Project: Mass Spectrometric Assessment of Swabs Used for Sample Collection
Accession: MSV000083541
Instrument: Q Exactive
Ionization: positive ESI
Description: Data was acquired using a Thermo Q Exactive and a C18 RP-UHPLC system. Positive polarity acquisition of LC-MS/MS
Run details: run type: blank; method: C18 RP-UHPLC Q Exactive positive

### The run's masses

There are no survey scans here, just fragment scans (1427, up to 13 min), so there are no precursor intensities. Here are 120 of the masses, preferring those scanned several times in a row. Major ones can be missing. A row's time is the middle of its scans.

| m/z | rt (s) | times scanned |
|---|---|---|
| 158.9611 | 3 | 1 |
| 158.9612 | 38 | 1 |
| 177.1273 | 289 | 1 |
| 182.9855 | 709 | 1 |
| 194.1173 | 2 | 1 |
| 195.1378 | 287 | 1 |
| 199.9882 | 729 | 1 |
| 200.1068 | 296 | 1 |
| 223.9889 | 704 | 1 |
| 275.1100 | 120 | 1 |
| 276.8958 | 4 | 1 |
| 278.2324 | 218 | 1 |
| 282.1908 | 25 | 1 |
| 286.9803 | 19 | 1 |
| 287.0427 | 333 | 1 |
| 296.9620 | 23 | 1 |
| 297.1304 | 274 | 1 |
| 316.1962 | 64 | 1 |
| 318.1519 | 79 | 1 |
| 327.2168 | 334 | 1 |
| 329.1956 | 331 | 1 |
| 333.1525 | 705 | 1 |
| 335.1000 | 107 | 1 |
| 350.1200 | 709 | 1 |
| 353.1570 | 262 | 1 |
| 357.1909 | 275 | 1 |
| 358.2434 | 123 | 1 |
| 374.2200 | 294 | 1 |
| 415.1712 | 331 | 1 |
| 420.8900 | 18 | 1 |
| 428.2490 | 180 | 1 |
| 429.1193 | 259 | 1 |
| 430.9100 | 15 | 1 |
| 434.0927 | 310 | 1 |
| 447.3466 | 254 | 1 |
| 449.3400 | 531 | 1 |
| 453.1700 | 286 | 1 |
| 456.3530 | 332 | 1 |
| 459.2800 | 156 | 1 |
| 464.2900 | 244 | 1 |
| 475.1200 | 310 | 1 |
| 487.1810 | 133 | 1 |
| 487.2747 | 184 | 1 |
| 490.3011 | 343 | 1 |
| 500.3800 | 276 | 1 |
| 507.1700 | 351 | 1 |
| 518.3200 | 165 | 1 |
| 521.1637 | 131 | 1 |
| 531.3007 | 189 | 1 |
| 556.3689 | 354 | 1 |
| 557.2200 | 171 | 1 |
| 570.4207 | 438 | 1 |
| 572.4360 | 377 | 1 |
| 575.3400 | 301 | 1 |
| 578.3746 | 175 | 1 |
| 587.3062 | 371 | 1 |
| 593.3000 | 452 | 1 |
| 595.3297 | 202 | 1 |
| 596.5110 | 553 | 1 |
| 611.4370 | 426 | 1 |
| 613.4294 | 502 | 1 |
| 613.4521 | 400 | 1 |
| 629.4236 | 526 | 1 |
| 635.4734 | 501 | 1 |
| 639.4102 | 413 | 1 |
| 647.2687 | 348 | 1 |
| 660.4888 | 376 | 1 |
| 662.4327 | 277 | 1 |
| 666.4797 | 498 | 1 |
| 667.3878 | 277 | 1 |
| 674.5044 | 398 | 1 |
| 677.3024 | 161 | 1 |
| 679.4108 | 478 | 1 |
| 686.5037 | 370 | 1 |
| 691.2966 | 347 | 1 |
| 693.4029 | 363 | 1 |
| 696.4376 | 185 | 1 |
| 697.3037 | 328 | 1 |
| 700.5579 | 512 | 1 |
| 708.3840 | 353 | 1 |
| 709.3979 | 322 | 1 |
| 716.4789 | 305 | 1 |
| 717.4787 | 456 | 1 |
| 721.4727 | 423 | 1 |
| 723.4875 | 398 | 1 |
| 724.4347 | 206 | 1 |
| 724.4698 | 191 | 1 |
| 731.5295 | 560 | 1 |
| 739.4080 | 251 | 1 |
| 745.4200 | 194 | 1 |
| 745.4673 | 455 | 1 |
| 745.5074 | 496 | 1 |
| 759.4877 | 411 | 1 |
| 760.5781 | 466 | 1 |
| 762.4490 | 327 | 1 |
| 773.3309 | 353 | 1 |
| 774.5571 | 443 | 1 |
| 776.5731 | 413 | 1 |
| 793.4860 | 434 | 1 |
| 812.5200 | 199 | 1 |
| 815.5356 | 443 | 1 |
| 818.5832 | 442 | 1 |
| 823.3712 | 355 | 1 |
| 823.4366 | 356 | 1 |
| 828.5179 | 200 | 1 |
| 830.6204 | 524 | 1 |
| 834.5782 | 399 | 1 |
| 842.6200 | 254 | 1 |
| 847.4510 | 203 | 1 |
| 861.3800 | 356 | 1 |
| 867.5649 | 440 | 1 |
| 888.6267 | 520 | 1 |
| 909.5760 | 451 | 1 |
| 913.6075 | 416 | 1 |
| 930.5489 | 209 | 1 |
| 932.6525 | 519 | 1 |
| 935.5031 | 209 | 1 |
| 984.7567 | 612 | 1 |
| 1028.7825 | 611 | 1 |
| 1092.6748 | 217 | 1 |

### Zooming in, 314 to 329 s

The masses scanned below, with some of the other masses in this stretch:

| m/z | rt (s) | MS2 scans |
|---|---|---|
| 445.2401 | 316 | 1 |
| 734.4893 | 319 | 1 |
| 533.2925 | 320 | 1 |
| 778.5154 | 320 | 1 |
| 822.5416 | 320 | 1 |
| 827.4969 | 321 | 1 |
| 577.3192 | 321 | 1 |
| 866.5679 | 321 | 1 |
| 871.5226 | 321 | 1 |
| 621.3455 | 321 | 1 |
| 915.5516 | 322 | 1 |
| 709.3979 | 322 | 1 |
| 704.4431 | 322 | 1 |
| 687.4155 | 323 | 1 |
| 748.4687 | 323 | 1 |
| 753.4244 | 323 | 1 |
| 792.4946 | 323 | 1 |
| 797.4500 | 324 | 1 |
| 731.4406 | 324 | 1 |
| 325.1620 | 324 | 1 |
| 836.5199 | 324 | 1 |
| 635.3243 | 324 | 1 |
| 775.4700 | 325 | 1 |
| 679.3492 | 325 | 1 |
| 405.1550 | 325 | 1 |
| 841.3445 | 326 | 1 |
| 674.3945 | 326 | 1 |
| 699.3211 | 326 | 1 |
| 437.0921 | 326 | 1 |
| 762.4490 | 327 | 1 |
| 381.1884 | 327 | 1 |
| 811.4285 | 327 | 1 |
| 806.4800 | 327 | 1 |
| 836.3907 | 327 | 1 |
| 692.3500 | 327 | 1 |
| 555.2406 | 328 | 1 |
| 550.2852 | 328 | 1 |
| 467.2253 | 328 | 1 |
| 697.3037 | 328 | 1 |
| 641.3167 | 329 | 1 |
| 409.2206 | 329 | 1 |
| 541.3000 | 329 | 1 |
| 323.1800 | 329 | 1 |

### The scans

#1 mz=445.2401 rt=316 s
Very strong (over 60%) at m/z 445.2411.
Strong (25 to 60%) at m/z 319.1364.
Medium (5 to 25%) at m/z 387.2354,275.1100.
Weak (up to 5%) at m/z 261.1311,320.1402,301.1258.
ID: Likely formula C20H38O9 ([M+Na]+, ion C20H38NaO9+). Estimated probability 0.99. Class: Carboxylic acids and derivatives.
Ranked candidates for C20H38O9 [M+Na]+: 45% CCCCCCCC(=O)OCCOCCOCCOCCOCCOCC(=O)O; 26% CCCCC(CC)C(=O)OCCOCCOCCOCCOCCOCC(=O)O; 29% none of these

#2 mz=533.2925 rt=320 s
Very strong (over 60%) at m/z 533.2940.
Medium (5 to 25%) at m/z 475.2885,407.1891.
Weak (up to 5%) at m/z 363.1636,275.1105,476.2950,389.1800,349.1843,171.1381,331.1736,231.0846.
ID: Likely formula C24H46O11 ([M+Na]+, ion C24H46NaO11+). Estimated probability 0.98.
Ranked candidates for C24H46O11 [M+Na]+: 42% CCCCCCCC(=O)OCCOCCOCCOCCOCCOCCOCCOCC(=O)O; 28% CCCCC(CC)C(=O)OCCOCCOCCOCCOCCOCCOCCOCC(=O)O; 30% none of these

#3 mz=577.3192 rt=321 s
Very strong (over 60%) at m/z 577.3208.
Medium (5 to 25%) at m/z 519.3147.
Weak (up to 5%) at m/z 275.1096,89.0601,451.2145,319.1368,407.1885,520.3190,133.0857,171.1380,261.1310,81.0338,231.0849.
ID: Likely formula C26H50O12 ([M+Na]+, ion C26H50NaO12+). Estimated probability 0.98. Class: Carboxylic acids and derivatives.
Ranked candidates for C26H50O12 [M+Na]+: 34% CCCCCCCC(=O)OCCOCCOCCOCCOCCOCCOCCOCCOCC(=O)O; 28% CCCCC(CC)C(=O)OCCOCCOCCOCCOCCOCCOCCOCCOCC(=O)O; 38% none of these

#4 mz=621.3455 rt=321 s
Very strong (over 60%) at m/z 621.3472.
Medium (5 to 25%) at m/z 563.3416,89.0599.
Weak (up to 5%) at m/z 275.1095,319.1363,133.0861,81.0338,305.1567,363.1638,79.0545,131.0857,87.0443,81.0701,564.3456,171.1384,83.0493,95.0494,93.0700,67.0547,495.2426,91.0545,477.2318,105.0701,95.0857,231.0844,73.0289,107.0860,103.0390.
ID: Likely formula C28H54O13 ([M+Na]+, ion C28H54NaO13+). Estimated probability 0.97.
Ranked candidates for C28H54O13 [M+Na]+: 28% CCCCCCCC(=O)OCCOCCOCCOCCOCCOCCOCCOCCOCCOCC(=O)O; 18% CCCCC(CC)C(=O)OCCOCCOCCOCCOCCOCCOCCOCCOCCOCC(=O)O; 54% none of these

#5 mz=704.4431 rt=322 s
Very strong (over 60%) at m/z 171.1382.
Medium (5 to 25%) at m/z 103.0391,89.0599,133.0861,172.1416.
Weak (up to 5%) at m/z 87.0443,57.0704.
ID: Tentatively CCCCCCCC(=O)OCCOCCOCCOCCOCCOCCOCCOCCOCCOCCOCCOCC(=O)O (C32H62O15, [M+NH4]+). Estimated probability 0.54. Class: Carboxylic acids and derivatives.
Ranked candidates for C32H62O15 [M+NH4]+: 54% CCCCCCCC(=O)OCCOCCOCCOCCOCCOCCOCCOCCOCCOCCOCCOCC(=O)O; 3% CCCCCCCC(=O)OCCOC(=O)COCCOCCOCCOCCOCCOCCOCCOCCOCCOCCO (in silico); 43% none of these

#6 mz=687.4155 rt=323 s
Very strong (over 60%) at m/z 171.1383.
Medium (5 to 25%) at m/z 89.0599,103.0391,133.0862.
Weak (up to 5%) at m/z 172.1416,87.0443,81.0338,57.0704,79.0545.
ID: Elutes with scan 5, and the two masses fit one molecule, C32H62O15, as [M+NH4]+ there and [M+H]+ here. So this ion is probably C32H63O15+.

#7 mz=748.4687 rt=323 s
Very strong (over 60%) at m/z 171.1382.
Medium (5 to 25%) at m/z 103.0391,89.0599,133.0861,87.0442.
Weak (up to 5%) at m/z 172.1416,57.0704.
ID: Likely formula C34H66O16 ([M+NH4]+, ion C34H70NO16+). Estimated probability 0.99. Class: Carboxylic acids and derivatives.
Ranked candidates for C34H66O16 [M+NH4]+: 46% CCCCCCCC(=O)OCCOCCOCCOCCOCCOCCOCCOCCOCCOCCOCCOCCOCC(=O)O; 54% none of these

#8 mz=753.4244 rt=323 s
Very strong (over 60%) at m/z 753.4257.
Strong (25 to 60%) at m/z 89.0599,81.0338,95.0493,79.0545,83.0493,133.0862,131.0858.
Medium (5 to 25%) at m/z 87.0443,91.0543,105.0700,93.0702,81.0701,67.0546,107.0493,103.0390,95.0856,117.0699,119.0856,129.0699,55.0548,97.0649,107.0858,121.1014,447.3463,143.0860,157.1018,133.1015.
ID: Comes out with scan 7, and together they fit one molecule, C34H66O16, as [M+NH4]+ there and [M+Na]+ here. So this ion is probably C34H66NaO16+.

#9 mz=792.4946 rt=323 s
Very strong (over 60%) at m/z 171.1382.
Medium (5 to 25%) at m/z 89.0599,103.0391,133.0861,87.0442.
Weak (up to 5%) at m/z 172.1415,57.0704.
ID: Likely formula C36H70O17 ([M+NH4]+, ion C36H74NO17+). Estimated probability 0.95. Class: Carboxylic acids and derivatives.

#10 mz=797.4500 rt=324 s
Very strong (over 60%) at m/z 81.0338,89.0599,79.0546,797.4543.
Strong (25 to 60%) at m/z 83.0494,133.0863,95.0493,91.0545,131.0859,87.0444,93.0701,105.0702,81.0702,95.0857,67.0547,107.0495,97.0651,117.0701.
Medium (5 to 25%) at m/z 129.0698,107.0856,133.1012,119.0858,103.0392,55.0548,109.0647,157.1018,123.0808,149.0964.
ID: Comes out with scan 9, and together they fit one molecule, C36H70O17, as [M+NH4]+ there and [M+Na]+ here. The ion is then C36H70NaO17+.

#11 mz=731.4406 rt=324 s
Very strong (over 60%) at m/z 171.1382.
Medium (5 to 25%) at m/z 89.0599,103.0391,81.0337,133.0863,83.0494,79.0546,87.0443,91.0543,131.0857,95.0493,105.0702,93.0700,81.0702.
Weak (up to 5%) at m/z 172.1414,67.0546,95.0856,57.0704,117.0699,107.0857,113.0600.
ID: Elutes with scan 7, and the two masses fit one molecule, C34H66O16, as [M+NH4]+ there and [M+H]+ here. So this ion is probably C34H67O16+.

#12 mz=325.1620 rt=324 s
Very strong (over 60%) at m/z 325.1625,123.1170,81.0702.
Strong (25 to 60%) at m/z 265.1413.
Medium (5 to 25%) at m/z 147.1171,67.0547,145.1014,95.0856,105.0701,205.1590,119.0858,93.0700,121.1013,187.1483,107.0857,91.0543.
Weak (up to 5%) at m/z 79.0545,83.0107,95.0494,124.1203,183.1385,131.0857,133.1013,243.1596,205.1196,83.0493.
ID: Likely formula C15H26O6 ([M+Na]+, ion C15H26NaO6+). Estimated probability 0.96. Class: Carboxylic acids and derivatives.
Ranked candidates for C15H26O6 [M+Na]+: 5% (3,6-diacetyloxy-2,4-dimethylheptyl) acetate, CC(=O)OCC(C)C(OC(C)=O)C(C)CC(C)OC(C)=O; 4% [(3R,4S,6R)-4,6-diacetyloxy-7-methyloctan-3-yl] acetate, CCC(OC(C)=O)C(CC(OC(C)=O)C(C)C)OC(C)=O; 3% CCCCCC(OC(C)=O)C(CCOC(C)=O)OC(C)=O (in silico); 88% none of these

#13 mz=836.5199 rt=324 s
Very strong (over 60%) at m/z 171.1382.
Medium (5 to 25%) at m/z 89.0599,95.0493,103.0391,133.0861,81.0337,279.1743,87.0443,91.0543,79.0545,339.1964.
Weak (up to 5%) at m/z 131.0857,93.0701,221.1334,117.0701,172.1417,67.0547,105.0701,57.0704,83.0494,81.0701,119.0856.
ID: Likely formula C38H74O18 ([M+NH4]+, ion C38H78NO18+). Estimated probability 0.91.
Ranked candidates for C38H74O18 [M+NH4]+: 9% CCCCCCCC(=O)OCCOCCOCCOCCOCCOCCOCCOCCOCCOCCOCCOCCOCCOCCOCC(=O)O (in silico); 4% CC(C)(C)OC(=O)COCCOCCOCCOCCOCCOCCOCCOCCOCCOCCOCCOCCOCCOCC(=O)OC(C)(C)C; 3% CCCCC(CC)C(=O)OCCOCCOCCOCCOCCOCCOCCOCCOCCOCCOCCOCCOCCOCCOCC(=O)O (in silico); 84% none of these

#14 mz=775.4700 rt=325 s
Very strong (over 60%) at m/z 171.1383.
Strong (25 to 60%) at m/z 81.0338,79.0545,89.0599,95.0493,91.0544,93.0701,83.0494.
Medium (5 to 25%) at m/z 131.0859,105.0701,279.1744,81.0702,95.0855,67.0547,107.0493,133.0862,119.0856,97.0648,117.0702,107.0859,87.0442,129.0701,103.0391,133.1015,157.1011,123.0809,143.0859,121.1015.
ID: Best ion formula, uncertain: C36H71O17+. Another ion of the same compound would help confirm this. Estimated probability 0.80.

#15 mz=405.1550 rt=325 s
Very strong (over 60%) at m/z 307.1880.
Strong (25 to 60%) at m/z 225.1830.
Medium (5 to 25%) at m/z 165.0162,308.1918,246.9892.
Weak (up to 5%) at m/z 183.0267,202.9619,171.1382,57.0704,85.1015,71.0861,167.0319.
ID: Likely formula C16H30O8S ([M+Na]+, ion C16H30NaO8S+). Estimated probability 0.97. Class: Fatty Acyls.
Ranked candidates for C16H30O8S [M+Na]+: 24% 4-(2-decoxyethoxy)-4-oxo-3-sulfobutanoic acid, CCCCCCCCCCOCCOC(=O)C(CC(=O)O)S(=O)(=O)O; 13% CCCCCCCCCCOCCOC(=O)CC(C(=O)O)S(=O)(=O)O (in silico); 63% none of these

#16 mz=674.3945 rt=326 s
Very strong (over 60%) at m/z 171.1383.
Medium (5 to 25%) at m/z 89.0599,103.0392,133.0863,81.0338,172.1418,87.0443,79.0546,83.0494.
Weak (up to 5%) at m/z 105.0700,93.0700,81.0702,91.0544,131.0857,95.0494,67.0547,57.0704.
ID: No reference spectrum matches. No formula scored well. Low-mass fragments fit 103.0392 C4H7O3+, 89.0599 C4H9O2+, 87.0443 C4H7O2+, 79.0546 C6H7+. Possible markers: 89.0599 (polyethylene glycol unit).

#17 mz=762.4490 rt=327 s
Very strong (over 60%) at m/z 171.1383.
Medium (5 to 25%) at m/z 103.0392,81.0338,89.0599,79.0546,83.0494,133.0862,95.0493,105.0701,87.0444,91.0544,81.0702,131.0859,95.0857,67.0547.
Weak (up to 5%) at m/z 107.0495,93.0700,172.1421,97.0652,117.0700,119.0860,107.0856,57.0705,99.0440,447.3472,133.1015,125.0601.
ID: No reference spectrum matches. No formula scored well. Low-mass fragments fit 105.0701 C8H9+, 103.0392 C4H7O3+, 89.0599 C4H9O2+, 87.0444 C4H7O2+, 79.0546 C6H7+. Possible markers: 89.0599 (polyethylene glycol unit).

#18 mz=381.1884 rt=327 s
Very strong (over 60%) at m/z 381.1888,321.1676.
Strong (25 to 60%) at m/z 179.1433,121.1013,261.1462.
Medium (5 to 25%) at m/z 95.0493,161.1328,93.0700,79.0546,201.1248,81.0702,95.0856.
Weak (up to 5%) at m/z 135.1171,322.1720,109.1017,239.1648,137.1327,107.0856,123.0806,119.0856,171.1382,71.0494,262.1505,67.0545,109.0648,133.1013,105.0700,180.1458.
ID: Likely formula C18H30O7 ([M+Na]+, ion C18H30NaO7+). Estimated probability 0.97.

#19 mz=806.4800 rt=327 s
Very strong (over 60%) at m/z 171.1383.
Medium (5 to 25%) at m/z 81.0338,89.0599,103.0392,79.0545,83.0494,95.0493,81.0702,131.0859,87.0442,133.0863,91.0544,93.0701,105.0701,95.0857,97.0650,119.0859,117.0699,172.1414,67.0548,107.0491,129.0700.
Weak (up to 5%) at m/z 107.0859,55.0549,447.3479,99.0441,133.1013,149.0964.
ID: Best ion formula, uncertain: C40H73NO13P+. Estimated probability 0.56.

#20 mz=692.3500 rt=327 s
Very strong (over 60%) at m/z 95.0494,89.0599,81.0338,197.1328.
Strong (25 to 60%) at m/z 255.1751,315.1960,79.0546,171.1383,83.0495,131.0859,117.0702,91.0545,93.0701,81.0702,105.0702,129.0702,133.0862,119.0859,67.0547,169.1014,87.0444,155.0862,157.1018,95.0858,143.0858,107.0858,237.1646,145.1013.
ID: Best ion formula, uncertain: C32H54NO15+. Estimated probability 0.52.

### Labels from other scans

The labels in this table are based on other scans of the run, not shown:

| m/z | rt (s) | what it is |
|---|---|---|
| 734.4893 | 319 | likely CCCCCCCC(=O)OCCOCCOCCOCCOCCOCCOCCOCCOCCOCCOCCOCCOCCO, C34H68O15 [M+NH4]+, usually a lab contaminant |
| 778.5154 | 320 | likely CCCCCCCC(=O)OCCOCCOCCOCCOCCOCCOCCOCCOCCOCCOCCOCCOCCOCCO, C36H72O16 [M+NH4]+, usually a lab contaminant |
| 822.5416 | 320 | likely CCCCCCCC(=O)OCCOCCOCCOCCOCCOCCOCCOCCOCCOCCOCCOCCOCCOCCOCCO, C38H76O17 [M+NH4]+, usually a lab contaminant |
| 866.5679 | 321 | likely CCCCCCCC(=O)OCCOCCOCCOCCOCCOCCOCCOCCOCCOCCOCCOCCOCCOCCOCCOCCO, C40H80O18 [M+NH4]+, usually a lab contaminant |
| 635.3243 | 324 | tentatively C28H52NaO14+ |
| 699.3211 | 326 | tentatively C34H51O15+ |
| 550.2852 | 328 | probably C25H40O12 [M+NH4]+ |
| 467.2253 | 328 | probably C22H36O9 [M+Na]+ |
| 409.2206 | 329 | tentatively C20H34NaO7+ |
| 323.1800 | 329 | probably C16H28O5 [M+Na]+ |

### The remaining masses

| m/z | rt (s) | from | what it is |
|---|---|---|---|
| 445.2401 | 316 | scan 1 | probably C20H38O9 [M+Na]+ |
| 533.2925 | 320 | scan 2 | probably C24H46O11 [M+Na]+, in a PEG-type series, so probably a contaminant |
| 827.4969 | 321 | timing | probably [M+Na]+ of the molecule that gives 822.5416 (C38H76O17), usually a lab contaminant |
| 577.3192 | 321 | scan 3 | probably C26H50O12 [M+Na]+, in a PEG-type series, so probably a contaminant |
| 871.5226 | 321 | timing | probably [M+Na]+ of the molecule that gives 866.5679 (C40H80O18), usually a lab contaminant |
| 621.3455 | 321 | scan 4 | probably C28H54O13 [M+Na]+, in a PEG-type series, so probably a contaminant |
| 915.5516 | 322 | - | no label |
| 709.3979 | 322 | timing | probably [M+Na]+ of the molecule that gives 704.4431 (C32H62O15), usually a lab contaminant |
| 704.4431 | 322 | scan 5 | tentatively CCCCCCCC(=O)OCCOCCOCCOCCOCCOCCOCCOCCOCCOCCOCCOCC(=O)O, C32H62O15 [M+NH4]+, usually a lab contaminant |
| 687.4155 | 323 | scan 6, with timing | probably [M+H]+ of the molecule that gives 704.4431 (C32H62O15), usually a lab contaminant |
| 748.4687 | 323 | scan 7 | probably C34H66O16 [M+NH4]+ |
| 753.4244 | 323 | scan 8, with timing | probably [M+Na]+ of the molecule that gives 748.4687 (C34H66O16) |
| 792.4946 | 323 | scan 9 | probably C36H70O17 [M+NH4]+ |
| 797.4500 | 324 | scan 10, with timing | probably [M+Na]+ of the molecule that gives 792.4946 (C36H70O17) |
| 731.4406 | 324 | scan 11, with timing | probably [M+H]+ of the molecule that gives 748.4687 (C34H66O16) |
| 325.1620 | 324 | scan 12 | probably C15H26O6 [M+Na]+ |
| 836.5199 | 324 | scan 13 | probably C38H74O18 [M+NH4]+ |
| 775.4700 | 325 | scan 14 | tentatively C36H71O17+ |
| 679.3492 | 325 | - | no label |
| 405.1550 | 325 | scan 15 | probably C16H30O8S [M+Na]+ |
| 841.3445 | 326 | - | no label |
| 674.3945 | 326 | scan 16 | no label |
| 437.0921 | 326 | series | likely a PEG-type polymer or detergent, in a series 44.026 Da apart in neutral mass |
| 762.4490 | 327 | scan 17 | no label |
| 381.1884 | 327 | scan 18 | probably C18H30O7 [M+Na]+ |
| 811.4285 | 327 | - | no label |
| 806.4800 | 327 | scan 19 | tentatively C40H73NO13P+ |
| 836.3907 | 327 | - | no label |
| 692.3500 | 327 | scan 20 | tentatively C32H54NO15+ |
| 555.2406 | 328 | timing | probably [M+Na]+ of the molecule that gives 550.2852 (C25H40O12) |
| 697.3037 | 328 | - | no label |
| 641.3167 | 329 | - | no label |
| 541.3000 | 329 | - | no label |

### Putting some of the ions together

- At 320 s, 2 masses probably come from one molecule, likely CCCCCCCC(=O)OCCOCCOCCOCCOCCOCCOCCOCCOCCOCCOCCOCCOCCOCCOCCO (C38H76O17), usually a lab contaminant: 822.5416 [M+NH4]+ and 827.4969 [M+Na]+.
- At 321 s, 2 masses probably come from one molecule, likely CCCCCCCC(=O)OCCOCCOCCOCCOCCOCCOCCOCCOCCOCCOCCOCCOCCOCCOCCOCCO (C40H80O18), usually a lab contaminant: 866.5679 [M+NH4]+ and 871.5226 [M+Na]+.
- At 322 s, 3 masses probably come from one molecule, tentatively CCCCCCCC(=O)OCCOCCOCCOCCOCCOCCOCCOCCOCCOCCOCCOCC(=O)O (C32H62O15), usually a lab contaminant: 704.4431 [M+NH4]+, 687.4155 [M+H]+ and 709.3979 [M+Na]+.
- At 323 s, 3 masses probably come from one molecule, C34H66O16: 748.4687 [M+NH4]+, 731.4406 [M+H]+ and 753.4244 [M+Na]+.
- At 323 s, 2 masses probably come from one molecule, C36H70O17: 792.4946 [M+NH4]+ and 797.4500 [M+Na]+.
- At 328 s, 2 masses probably come from one molecule, C25H40O12: 550.2852 [M+NH4]+ and 555.2406 [M+Na]+.